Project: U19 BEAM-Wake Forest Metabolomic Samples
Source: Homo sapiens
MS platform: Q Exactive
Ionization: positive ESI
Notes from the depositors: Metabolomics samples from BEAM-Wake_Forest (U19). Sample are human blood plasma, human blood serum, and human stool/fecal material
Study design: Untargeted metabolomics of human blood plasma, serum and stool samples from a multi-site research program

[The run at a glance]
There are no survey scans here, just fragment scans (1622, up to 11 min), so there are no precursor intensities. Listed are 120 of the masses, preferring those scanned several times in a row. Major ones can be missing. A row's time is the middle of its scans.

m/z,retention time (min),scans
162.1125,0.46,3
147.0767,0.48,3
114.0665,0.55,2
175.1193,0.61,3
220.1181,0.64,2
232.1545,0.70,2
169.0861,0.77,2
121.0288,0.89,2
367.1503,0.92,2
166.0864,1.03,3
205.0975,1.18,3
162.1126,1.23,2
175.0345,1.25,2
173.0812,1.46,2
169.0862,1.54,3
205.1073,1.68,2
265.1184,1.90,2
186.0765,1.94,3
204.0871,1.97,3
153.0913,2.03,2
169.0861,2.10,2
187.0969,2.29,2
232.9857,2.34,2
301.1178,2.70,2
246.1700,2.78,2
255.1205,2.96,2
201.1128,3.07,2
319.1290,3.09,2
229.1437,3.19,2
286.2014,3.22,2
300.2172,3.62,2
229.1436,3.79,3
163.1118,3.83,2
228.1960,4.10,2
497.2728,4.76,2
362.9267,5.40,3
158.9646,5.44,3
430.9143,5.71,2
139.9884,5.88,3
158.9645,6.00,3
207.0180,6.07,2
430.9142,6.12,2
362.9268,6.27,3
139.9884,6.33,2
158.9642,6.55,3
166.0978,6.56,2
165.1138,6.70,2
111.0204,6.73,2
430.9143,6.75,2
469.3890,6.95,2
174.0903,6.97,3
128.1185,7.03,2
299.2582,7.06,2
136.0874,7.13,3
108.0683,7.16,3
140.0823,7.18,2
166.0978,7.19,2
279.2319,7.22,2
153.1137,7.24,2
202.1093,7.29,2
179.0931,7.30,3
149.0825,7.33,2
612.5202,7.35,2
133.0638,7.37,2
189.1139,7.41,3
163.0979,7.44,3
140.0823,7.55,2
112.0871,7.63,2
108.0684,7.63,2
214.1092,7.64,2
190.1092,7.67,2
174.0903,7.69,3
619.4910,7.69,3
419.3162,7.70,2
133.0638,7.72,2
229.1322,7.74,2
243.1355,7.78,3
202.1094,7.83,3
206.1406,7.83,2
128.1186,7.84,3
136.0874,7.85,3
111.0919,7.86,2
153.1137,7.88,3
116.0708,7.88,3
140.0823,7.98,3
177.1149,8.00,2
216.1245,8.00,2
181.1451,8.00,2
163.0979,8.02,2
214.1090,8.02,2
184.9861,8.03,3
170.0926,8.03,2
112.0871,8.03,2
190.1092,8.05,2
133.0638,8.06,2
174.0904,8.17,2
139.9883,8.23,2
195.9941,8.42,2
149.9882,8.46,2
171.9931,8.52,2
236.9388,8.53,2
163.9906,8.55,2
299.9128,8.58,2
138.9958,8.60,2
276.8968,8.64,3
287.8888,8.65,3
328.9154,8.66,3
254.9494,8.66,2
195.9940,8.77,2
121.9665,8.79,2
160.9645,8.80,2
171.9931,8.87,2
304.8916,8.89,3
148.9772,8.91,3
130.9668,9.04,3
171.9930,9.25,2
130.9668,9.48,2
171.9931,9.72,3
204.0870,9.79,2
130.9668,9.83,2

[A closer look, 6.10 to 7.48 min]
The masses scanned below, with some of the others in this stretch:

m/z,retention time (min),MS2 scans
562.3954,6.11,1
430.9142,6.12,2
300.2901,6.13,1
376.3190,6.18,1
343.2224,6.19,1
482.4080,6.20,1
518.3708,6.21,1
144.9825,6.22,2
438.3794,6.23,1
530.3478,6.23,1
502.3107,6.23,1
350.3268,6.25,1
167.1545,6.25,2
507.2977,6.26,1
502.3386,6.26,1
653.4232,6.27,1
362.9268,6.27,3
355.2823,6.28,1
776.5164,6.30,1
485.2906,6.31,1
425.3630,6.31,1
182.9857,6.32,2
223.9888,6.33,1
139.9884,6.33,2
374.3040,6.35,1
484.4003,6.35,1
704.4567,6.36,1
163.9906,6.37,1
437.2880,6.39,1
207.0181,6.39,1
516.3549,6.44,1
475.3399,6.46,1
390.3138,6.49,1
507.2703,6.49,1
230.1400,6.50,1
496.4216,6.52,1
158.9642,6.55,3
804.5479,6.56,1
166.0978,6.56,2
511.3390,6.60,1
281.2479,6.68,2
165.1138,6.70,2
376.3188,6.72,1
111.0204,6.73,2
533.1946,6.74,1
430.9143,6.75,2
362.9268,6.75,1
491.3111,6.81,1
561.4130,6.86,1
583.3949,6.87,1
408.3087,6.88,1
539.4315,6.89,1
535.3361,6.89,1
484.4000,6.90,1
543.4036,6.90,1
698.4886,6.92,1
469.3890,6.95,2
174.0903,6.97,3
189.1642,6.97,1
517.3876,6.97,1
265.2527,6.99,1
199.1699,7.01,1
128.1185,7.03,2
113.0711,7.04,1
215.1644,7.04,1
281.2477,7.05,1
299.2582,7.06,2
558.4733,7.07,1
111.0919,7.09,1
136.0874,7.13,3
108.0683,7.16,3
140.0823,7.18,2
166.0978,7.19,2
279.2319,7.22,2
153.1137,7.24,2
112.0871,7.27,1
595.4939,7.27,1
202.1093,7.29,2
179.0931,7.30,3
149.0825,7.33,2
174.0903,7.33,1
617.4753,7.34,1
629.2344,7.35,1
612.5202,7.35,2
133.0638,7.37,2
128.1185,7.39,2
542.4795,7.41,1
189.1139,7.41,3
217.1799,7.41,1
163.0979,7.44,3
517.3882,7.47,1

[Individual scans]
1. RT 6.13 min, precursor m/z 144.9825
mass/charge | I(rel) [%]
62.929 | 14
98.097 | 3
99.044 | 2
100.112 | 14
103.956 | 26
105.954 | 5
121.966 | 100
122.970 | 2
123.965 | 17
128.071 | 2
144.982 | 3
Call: Reads as inorganic or metal-containing ion. (p = 0.80)

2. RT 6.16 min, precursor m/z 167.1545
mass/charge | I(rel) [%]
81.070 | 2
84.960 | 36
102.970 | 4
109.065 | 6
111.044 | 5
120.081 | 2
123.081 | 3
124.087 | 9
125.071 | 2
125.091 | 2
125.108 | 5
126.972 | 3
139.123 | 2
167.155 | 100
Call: Ion formula probably C10H19N2+. This spectrum alone may not be enough to confirm it.

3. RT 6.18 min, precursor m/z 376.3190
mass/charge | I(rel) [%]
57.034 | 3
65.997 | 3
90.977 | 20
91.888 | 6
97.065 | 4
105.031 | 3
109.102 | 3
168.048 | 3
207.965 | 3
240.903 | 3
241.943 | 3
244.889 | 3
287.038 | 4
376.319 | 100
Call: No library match. Formula: undetermined. Low-mass fragments fit 109.102 C8H13+, 97.065 C6H9O+, 57.034 C3H5O+.

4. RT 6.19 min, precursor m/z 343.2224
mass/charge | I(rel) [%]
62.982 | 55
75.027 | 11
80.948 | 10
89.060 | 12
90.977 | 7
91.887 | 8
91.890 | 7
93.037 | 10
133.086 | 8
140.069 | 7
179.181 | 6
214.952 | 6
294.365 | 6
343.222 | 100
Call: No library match. Formula: undetermined. Low-mass fragments fit 133.086 C6H13O3+, 89.060 C4H9O2+. Possible markers: 89.060 (polyethylene glycol unit).

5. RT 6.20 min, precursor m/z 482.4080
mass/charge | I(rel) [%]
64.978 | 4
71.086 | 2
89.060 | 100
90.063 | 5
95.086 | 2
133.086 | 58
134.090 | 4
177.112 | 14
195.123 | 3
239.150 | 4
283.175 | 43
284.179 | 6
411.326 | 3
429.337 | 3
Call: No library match. Formula: undetermined. Low-mass fragments fit 133.086 C6H13O3+, 89.060 C4H9O2+. Possible markers: 133.086 (polyethylene glycol unit), 89.060 (polyethylene glycol unit).

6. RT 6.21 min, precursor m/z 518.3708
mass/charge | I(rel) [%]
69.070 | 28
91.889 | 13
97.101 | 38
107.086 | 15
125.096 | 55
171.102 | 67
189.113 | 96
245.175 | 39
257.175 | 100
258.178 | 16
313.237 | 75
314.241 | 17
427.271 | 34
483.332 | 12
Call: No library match. Formula candidates: C27H52NO8+, score 0.09. Low-mass fragments fit 171.102 C9H15O3+, 125.096 C8H13O+, 107.086 C8H11+, 97.101 C7H13+, 69.070 C5H9+.

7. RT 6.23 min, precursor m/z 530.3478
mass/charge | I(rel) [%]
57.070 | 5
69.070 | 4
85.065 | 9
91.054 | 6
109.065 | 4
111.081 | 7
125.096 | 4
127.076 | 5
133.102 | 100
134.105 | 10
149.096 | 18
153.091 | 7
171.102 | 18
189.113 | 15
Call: C31H48NO6+; most likely C31H44O6 as [M+NH4]+. No structure assigned. (p = 0.89).
Assigned peaks:
  189.113 C9H17O4+
  171.102 C9H15O3+
  153.091 C9H13O2+
  149.096 C10H13O+
  133.102 C10H13+
  127.076 C7H11O2+
  111.081 C7H11O+
  91.054 C7H7+
  85.065 C5H9O+
  69.070 C5H9+
  57.070 C4H9+

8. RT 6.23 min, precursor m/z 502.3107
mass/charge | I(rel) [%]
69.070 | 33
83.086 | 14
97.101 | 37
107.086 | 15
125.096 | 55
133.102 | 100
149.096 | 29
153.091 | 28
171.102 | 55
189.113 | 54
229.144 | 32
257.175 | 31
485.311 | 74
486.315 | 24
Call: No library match. Formula: undetermined. Low-mass fragments fit 171.102 C9H15O3+, 153.091 C9H13O2+, 149.096 C10H13O+, 133.102 C10H13+, 125.096 C8H13O+, 107.086 C8H11+, 97.101 C7H13+, 83.086 C6H11+, 69.070 C5H9+.

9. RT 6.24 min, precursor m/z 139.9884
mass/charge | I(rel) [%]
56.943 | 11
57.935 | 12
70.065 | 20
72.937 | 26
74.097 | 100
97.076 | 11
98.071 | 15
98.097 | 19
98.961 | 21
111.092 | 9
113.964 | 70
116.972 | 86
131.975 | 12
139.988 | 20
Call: Reads as inorganic or metal-containing ion. This scan alone may not settle the call. (p = 0.78)

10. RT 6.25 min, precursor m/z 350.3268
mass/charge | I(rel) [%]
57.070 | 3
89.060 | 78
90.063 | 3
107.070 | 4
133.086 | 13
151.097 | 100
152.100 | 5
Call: [M+NH4]+ of C19H40O4; a weak lead is 2-[2-(2-tridecoxyethoxy)ethoxy]ethanol, CCCCCCCCCCCCCOCCOCCOCCO or something close to it. (p = 0.50).
Assigned peaks:
  151.097 C6H15O4+
  107.070 C4H11O3+

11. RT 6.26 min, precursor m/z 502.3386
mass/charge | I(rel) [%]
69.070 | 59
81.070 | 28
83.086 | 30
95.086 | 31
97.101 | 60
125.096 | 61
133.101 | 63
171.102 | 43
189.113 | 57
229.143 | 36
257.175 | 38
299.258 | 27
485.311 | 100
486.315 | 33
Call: C26H48NO8+; most likely C26H44O8 as [M+NH4]+. No structure assigned. (p = 0.88).
Assigned peaks:
  485.311 C26H45O8+ loss of NH3
  299.258 C18H35O3+
  257.175 C14H25O4+
  229.143 C12H21O4+
  189.113 C9H17O4+
  171.102 C9H15O3+
  133.101 C10H13+
  125.096 C8H13O+
  97.101 C7H13+
  95.086 C7H11+
  83.086 C6H11+
  81.070 C6H9+
  69.070 C5H9+

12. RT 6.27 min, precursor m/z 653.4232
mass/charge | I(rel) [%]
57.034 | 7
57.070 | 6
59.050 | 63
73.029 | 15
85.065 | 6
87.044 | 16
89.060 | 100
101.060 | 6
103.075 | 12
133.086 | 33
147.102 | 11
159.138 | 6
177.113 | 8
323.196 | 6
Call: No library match. Formula: undetermined. Low-mass fragments fit 159.138 C9H19O2+, 147.102 C7H15O3+, 133.086 C6H13O3+, 103.075 C5H11O2+, 101.060 C5H9O2+, 89.060 C4H9O2+, 87.044 C4H7O2+, 85.065 C5H9O+, 73.029 C3H5O2+, 59.050 C3H7O+, 57.070 C4H9+, 57.034 C3H5O+. Possible markers: 133.086 (polyethylene glycol unit), 89.060 (polyethylene glycol unit).

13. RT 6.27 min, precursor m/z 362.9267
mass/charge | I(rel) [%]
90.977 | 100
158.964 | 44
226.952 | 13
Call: Reads as salt cluster ion. (p = 0.94)

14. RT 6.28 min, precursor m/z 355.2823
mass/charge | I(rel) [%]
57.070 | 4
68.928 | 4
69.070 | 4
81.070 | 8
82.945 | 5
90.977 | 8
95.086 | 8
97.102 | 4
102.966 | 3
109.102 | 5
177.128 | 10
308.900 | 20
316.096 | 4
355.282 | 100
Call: Elutes with scan 10, and together they fit one molecule, C19H40O4, as [M+NH4]+ there and [M+Na]+ here. So this ion is probably C19H40NaO4+.

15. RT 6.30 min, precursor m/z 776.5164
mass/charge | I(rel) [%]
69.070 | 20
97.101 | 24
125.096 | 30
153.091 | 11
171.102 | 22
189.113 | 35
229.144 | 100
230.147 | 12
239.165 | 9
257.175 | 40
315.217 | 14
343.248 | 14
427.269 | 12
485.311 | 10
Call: C40H74NO13+; most likely C40H70O13 as [M+NH4]+. No structure assigned. (p = 0.80).
Assigned peaks:
  485.311 C26H45O8+
  427.269 C23H39O7+
  343.248 C19H35O5+
  315.217 C17H31O5+
  257.175 C14H25O4+
  239.165 C14H23O3+
  229.144 C12H21O4+
  189.113 C9H17O4+
  171.102 C9H15O3+
  153.091 C9H13O2+
  125.096 C8H13O+
  97.101 C7H13+
  69.070 C5H9+

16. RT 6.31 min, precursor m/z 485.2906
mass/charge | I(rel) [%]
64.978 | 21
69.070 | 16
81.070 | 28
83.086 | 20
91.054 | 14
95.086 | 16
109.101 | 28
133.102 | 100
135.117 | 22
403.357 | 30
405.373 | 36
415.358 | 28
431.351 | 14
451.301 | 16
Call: Ion formula probably C29H41O6+. (p = 0.55).
Assigned peaks:
  135.117 C10H15+
  133.102 C10H13+
  109.101 C8H13+
  95.086 C7H11+
  91.054 C7H7+
  83.086 C6H11+
  81.070 C6H9+
  69.070 C5H9+

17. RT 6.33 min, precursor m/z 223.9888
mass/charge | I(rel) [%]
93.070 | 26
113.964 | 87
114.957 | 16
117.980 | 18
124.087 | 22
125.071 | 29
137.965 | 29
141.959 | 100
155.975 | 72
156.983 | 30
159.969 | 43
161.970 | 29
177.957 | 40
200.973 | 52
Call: Reads as inorganic or metal-containing ion. (p = 0.80)

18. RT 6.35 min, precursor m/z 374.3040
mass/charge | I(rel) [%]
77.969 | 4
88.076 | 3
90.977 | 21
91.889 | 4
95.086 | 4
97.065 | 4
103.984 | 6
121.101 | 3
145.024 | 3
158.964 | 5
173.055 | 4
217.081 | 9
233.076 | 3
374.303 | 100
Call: Ion formula probably C22H41NNaO2+. This ion alone may not settle the call.

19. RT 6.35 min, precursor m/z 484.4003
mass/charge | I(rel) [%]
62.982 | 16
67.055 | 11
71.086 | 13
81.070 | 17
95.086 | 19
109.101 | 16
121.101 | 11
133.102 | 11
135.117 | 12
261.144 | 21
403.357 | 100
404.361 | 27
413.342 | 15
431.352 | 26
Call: C28H54NO5+; most likely C28H50O5 as [M+NH4]+. No structure assigned. (p = 0.88).
Assigned peaks:
  431.352 C28H47O3+ loss of 2 H2O + NH3
  413.342 C28H45O2+
  403.357 C27H47O2+
  135.117 C10H15+
  133.102 C10H13+
  121.101 C9H13+
  109.101 C8H13+
  95.086 C7H11+
  81.070 C6H9+
  71.086 C5H11+
  67.055 C5H7+

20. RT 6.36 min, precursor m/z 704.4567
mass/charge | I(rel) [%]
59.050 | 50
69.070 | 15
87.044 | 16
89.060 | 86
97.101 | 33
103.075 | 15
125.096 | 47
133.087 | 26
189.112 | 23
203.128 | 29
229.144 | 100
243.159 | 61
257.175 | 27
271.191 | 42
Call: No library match. Formula candidates: C36H66NO12+, score 0.12. Low-mass fragments fit 133.087 C6H13O3+, 125.096 C8H13O+, 103.075 C5H11O2+, 97.101 C7H13+, 89.060 C4H9O2+, 87.044 C4H7O2+, 69.070 C5H9+, 59.050 C3H7O+. Possible markers: 133.087 (polyethylene glycol unit), 89.060 (polyethylene glycol unit).

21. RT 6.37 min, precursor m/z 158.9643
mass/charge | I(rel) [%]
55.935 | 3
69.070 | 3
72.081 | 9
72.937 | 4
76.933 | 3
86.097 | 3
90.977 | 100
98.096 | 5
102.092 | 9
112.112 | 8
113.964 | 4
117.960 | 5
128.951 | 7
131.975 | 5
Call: Reads as salt cluster ion. This scan alone may not settle the call. (p = 0.78)

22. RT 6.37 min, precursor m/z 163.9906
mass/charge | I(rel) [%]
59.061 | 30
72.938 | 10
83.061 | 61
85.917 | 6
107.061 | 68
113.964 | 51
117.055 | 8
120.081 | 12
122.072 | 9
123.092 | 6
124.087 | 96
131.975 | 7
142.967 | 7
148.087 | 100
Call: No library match. Formula: undetermined.

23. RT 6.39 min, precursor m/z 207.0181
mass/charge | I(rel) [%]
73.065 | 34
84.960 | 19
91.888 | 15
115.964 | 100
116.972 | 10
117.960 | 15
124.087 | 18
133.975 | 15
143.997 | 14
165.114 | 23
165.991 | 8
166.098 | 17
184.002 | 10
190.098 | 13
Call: Reads as inorganic or metal-containing ion. This scan alone may not settle the call. (p = 0.78)

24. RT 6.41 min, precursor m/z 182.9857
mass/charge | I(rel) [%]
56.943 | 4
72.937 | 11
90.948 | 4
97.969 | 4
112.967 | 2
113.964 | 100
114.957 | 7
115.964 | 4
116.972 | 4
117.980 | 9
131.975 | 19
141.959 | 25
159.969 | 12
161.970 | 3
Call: Reads as inorganic or metal-containing ion. (p = 0.80)

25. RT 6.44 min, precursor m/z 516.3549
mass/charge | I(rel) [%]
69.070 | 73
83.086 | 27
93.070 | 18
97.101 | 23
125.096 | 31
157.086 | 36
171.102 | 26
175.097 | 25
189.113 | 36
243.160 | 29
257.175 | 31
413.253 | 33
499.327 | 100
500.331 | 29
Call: Ion formula probably C27H50NO8+. (p = 0.56).
Assigned peaks:
  499.327 C27H47O8+ loss of NH3
  413.253 C22H37O7+
  257.175 C14H25O4+
  243.160 C13H23O4+
  189.113 C9H17O4+
  175.097 C8H15O4+
  171.102 C9H15O3+
  157.086 C8H13O3+
  125.096 C8H13O+
  97.101 C7H13+
  93.070 C7H9+
  83.086 C6H11+
  69.070 C5H9+

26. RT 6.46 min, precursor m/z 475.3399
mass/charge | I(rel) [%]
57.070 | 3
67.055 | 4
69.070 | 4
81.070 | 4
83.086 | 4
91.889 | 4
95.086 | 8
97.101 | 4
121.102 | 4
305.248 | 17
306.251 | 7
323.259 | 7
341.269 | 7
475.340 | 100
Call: Ion formula probably C27H48NaO5+. This ion alone may not settle the call. (p = 0.68).
Assigned peaks:
  475.340 C27H48NaO5+ (precursor)
  341.269 C20H37O4+
  323.259 C20H35O3+
  305.248 C20H33O2+
  121.102 C9H13+
  97.101 C7H13+
  95.086 C7H11+
  83.086 C6H11+
  81.070 C6H9+
  69.070 C5H9+
  67.055 C5H7+
  57.070 C4H9+

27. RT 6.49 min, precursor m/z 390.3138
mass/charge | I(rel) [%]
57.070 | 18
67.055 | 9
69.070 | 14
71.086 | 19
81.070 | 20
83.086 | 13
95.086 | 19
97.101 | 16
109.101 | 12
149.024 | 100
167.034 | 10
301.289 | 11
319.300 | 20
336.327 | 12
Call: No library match. Formula candidates: C21H45NO3P+, score 0.38. Low-mass fragments fit 109.101 C8H13+, 97.101 C7H13+, 95.086 C7H11+, 83.086 C6H11+, 81.070 C6H9+, 71.086 C5H11+, 69.070 C5H9+, 67.055 C5H7+, 57.070 C4H9+.

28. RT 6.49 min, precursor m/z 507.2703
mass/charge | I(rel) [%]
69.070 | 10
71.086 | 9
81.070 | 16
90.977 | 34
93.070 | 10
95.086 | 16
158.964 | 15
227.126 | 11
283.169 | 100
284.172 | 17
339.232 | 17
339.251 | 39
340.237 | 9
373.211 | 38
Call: Ion formula probably C26H39N2O8+. (p = 0.55).
Assigned peaks:
  373.211 C18H31NO7+•
  339.232 C23H31O2+
  283.169 C19H23O2+
  95.086 C7H11+
  93.070 C7H9+
  81.070 C6H9+
  71.086 C5H11+
  69.070 C5H9+

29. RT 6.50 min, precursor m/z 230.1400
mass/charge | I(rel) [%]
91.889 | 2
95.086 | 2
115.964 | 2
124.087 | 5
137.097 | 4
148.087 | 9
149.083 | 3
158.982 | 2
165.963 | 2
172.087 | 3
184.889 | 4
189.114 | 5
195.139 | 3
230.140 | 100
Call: Ion formula probably C12H16N5+. (p = 0.55).
Assigned peaks:
  230.140 C12H16N5+ (precursor)
  189.114 C10H13N4+ loss of C2H3N
  172.087 C10H10N3+ loss of C2H6N2
  149.083 C7H9N4+ loss of C5H7N
  148.087 C8H10N3+ loss of C4H6N2
  124.087 C6H10N3+
  95.086 C7H11+

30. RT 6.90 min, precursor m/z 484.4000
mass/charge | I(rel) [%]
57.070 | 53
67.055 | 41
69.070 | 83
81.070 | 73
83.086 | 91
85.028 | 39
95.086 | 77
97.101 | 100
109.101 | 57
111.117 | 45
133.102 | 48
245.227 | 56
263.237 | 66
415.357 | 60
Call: Precursor ion composition C28H54NO5+; no structure assigned.
Assigned peaks:
  263.237 C18H31O+
  245.227 C18H29+
  133.102 C10H13+
  111.117 C8H15+
  109.101 C8H13+
  97.101 C7H13+
  95.086 C7H11+
  85.028 C4H5O2+
  83.086 C6H11+
  81.070 C6H9+
  69.070 C5H9+
  67.055 C5H7+
  57.070 C4H9+

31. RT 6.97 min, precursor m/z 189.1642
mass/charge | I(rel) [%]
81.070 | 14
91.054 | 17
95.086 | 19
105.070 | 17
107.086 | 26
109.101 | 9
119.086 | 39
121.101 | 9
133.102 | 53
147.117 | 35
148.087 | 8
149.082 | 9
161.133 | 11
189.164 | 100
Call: Composition C14H21+; not identified further. (p = 1.00).
Assigned peaks:
  189.164 C14H21+ (precursor)
  161.133 C12H17+ loss of C2H4
  147.117 C11H15+ loss of C3H6
  133.102 C10H13+ loss of C4H8
  121.101 C9H13+ loss of C5H8
  119.086 C9H11+ loss of C5H10
  109.101 C8H13+ loss of C6H8
  107.086 C8H11+ loss of C6H10
  105.070 C8H9+ loss of C6H12
  95.086 C7H11+ loss of C7H10
  91.054 C7H7+ loss of C7H14
  81.070 C6H9+

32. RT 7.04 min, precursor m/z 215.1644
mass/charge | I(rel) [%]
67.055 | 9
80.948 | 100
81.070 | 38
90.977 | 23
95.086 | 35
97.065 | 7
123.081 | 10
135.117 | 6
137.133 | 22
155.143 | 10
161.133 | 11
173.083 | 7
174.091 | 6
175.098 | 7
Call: C12H23O3+; most likely C12H22O3 as [M+H]+. No structure assigned. Much of the strong signal is not assigned to this ion.

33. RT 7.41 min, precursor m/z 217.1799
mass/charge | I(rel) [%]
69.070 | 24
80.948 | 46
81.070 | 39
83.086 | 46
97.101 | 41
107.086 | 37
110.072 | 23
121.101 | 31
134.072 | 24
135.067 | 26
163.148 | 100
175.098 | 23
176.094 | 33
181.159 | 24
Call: Composition C12H25O3+; not identified further. (p = 0.99).
Ranked candidates for C12H24O3 [M+H]+:
  12-Hydroxy lauric acid, O=C(O)CCCCCCCCCCCO 0.10
  5-hydroxydodecanoic acid, CCCCCCCC(O)CCCC(=O)O 0.06
  other 0.84
Assigned peaks:
  181.159 C12H21O+ loss of 2 H2O
  163.148 C12H19+ loss of 3 H2O
  121.101 C9H13+
  107.086 C8H11+
  97.101 C7H13+
  83.086 C6H11+
  81.070 C6H9+
  69.070 C5H9+

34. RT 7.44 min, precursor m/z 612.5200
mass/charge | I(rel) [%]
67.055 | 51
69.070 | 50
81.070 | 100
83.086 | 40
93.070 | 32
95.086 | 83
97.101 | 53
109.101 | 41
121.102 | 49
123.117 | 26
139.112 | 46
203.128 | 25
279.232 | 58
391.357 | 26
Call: C36H70NO6+; most likely C36H66O6 as [M+NH4]+. No structure assigned. (p = 0.88).
Assigned peaks:
  391.357 C26H47O2+
  279.232 C18H31O2+
  203.128 C10H19O4+
  139.112 C9H15O+
  123.117 C9H15+
  121.102 C9H13+
  109.101 C8H13+
  97.101 C7H13+
  95.086 C7H11+
  93.070 C7H9+
  83.086 C6H11+
  81.070 C6H9+
  69.070 C5H9+
  67.055 C5H7+

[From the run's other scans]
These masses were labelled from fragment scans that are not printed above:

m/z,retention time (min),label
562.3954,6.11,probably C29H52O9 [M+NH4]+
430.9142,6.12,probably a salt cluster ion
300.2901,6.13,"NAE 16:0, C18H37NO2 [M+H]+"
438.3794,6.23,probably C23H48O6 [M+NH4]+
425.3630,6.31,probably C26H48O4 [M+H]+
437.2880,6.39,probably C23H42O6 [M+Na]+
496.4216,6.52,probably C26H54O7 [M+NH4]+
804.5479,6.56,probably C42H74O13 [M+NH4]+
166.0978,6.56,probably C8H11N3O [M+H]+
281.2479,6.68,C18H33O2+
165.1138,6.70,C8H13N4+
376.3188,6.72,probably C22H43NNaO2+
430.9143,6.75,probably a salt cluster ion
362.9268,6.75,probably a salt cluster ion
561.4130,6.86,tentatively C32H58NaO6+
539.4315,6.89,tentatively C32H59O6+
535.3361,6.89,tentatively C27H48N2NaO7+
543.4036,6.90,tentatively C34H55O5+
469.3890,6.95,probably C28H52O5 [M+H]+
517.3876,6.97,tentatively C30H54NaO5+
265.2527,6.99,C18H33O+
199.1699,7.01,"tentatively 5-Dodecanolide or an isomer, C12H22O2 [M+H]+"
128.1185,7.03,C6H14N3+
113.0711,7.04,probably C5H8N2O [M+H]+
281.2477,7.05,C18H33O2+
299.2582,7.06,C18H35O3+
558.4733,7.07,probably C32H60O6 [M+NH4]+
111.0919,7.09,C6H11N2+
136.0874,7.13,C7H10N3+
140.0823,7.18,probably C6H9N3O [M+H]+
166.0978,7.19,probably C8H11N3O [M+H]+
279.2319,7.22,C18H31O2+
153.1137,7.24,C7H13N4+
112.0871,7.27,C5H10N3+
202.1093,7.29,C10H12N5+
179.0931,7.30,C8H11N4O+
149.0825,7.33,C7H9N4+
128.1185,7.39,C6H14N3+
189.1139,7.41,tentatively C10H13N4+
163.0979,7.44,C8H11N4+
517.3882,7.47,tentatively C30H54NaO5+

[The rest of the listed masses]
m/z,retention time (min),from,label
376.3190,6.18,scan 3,no label
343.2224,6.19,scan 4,no label
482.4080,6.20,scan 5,no label
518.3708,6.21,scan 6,no label
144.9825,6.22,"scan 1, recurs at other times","probably an inorganic or metal-containing ion (perhaps background, or a peak's tail)"
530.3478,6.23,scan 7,probably C31H44O6 [M+NH4]+
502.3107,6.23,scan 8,no label
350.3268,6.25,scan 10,"tentatively 2-[2-(2-tridecoxyethoxy)ethoxy]ethanol or an isomer, C19H40O4 [M+NH4]+, usually a lab contaminant"
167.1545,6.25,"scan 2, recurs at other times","tentatively C10H19N2+ (perhaps background, or a peak's tail)"
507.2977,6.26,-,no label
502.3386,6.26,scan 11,probably C26H44O8 [M+NH4]+
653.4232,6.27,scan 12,no label
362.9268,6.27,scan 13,probably a salt cluster ion
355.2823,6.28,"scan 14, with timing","probably [M+Na]+ of the molecule that gives 350.3268 (tentatively 2-[2-(2-tridecoxyethoxy)ethoxy]ethanol or an isomer), usually a lab contaminant"
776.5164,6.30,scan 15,probably C40H70O13 [M+NH4]+
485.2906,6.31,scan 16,tentatively C29H41O6+
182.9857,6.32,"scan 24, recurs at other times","probably an inorganic or metal-containing ion (perhaps background, or a peak's tail)"
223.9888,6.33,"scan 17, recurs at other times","probably an inorganic or metal-containing ion (perhaps background, or a peak's tail)"
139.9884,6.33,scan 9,probably an inorganic or metal-containing ion
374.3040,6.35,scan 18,tentatively C22H41NNaO2+
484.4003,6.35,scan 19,probably C28H50O5 [M+NH4]+
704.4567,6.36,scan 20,no label
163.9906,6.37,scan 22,no label
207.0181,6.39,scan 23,probably an inorganic or metal-containing ion
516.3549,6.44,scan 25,tentatively C27H50NO8+
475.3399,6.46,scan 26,tentatively C27H48NaO5+
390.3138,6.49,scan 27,no label
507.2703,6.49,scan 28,tentatively C26H39N2O8+
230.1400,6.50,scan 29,tentatively C12H16N5+
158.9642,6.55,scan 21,probably a salt cluster ion
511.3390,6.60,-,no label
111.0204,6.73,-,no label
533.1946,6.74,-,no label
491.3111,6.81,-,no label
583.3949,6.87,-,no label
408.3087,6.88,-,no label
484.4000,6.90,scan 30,C28H54NO5+
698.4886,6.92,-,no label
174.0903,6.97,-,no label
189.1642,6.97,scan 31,C14H21+
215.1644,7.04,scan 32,probably C12H22O3 [M+H]+ (the spectrum may be mixed)
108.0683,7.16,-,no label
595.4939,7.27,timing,probably [M+H]+ of the molecule that gives 612.5202 (C36H66O6)
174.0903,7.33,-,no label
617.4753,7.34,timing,probably [M+Na]+ of the molecule that gives 612.5202 (C36H66O6)
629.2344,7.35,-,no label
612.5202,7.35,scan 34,probably C36H66O6 [M+NH4]+
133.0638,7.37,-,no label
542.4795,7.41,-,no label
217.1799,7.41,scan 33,C12H25O3+

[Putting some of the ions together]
- At 6.25 min, 2 masses probably come from one molecule, tentatively 2-[2-(2-tridecoxyethoxy)ethoxy]ethanol or an isomer (C19H40O4), usually a lab contaminant: 350.3268 [M+NH4]+ and 355.2823 [M+Na]+.
- At 7.35 min, 3 masses probably come from one molecule, C36H66O6: 612.5202 [M+NH4]+, 595.4939 [M+H]+ and 617.4753 [M+Na]+.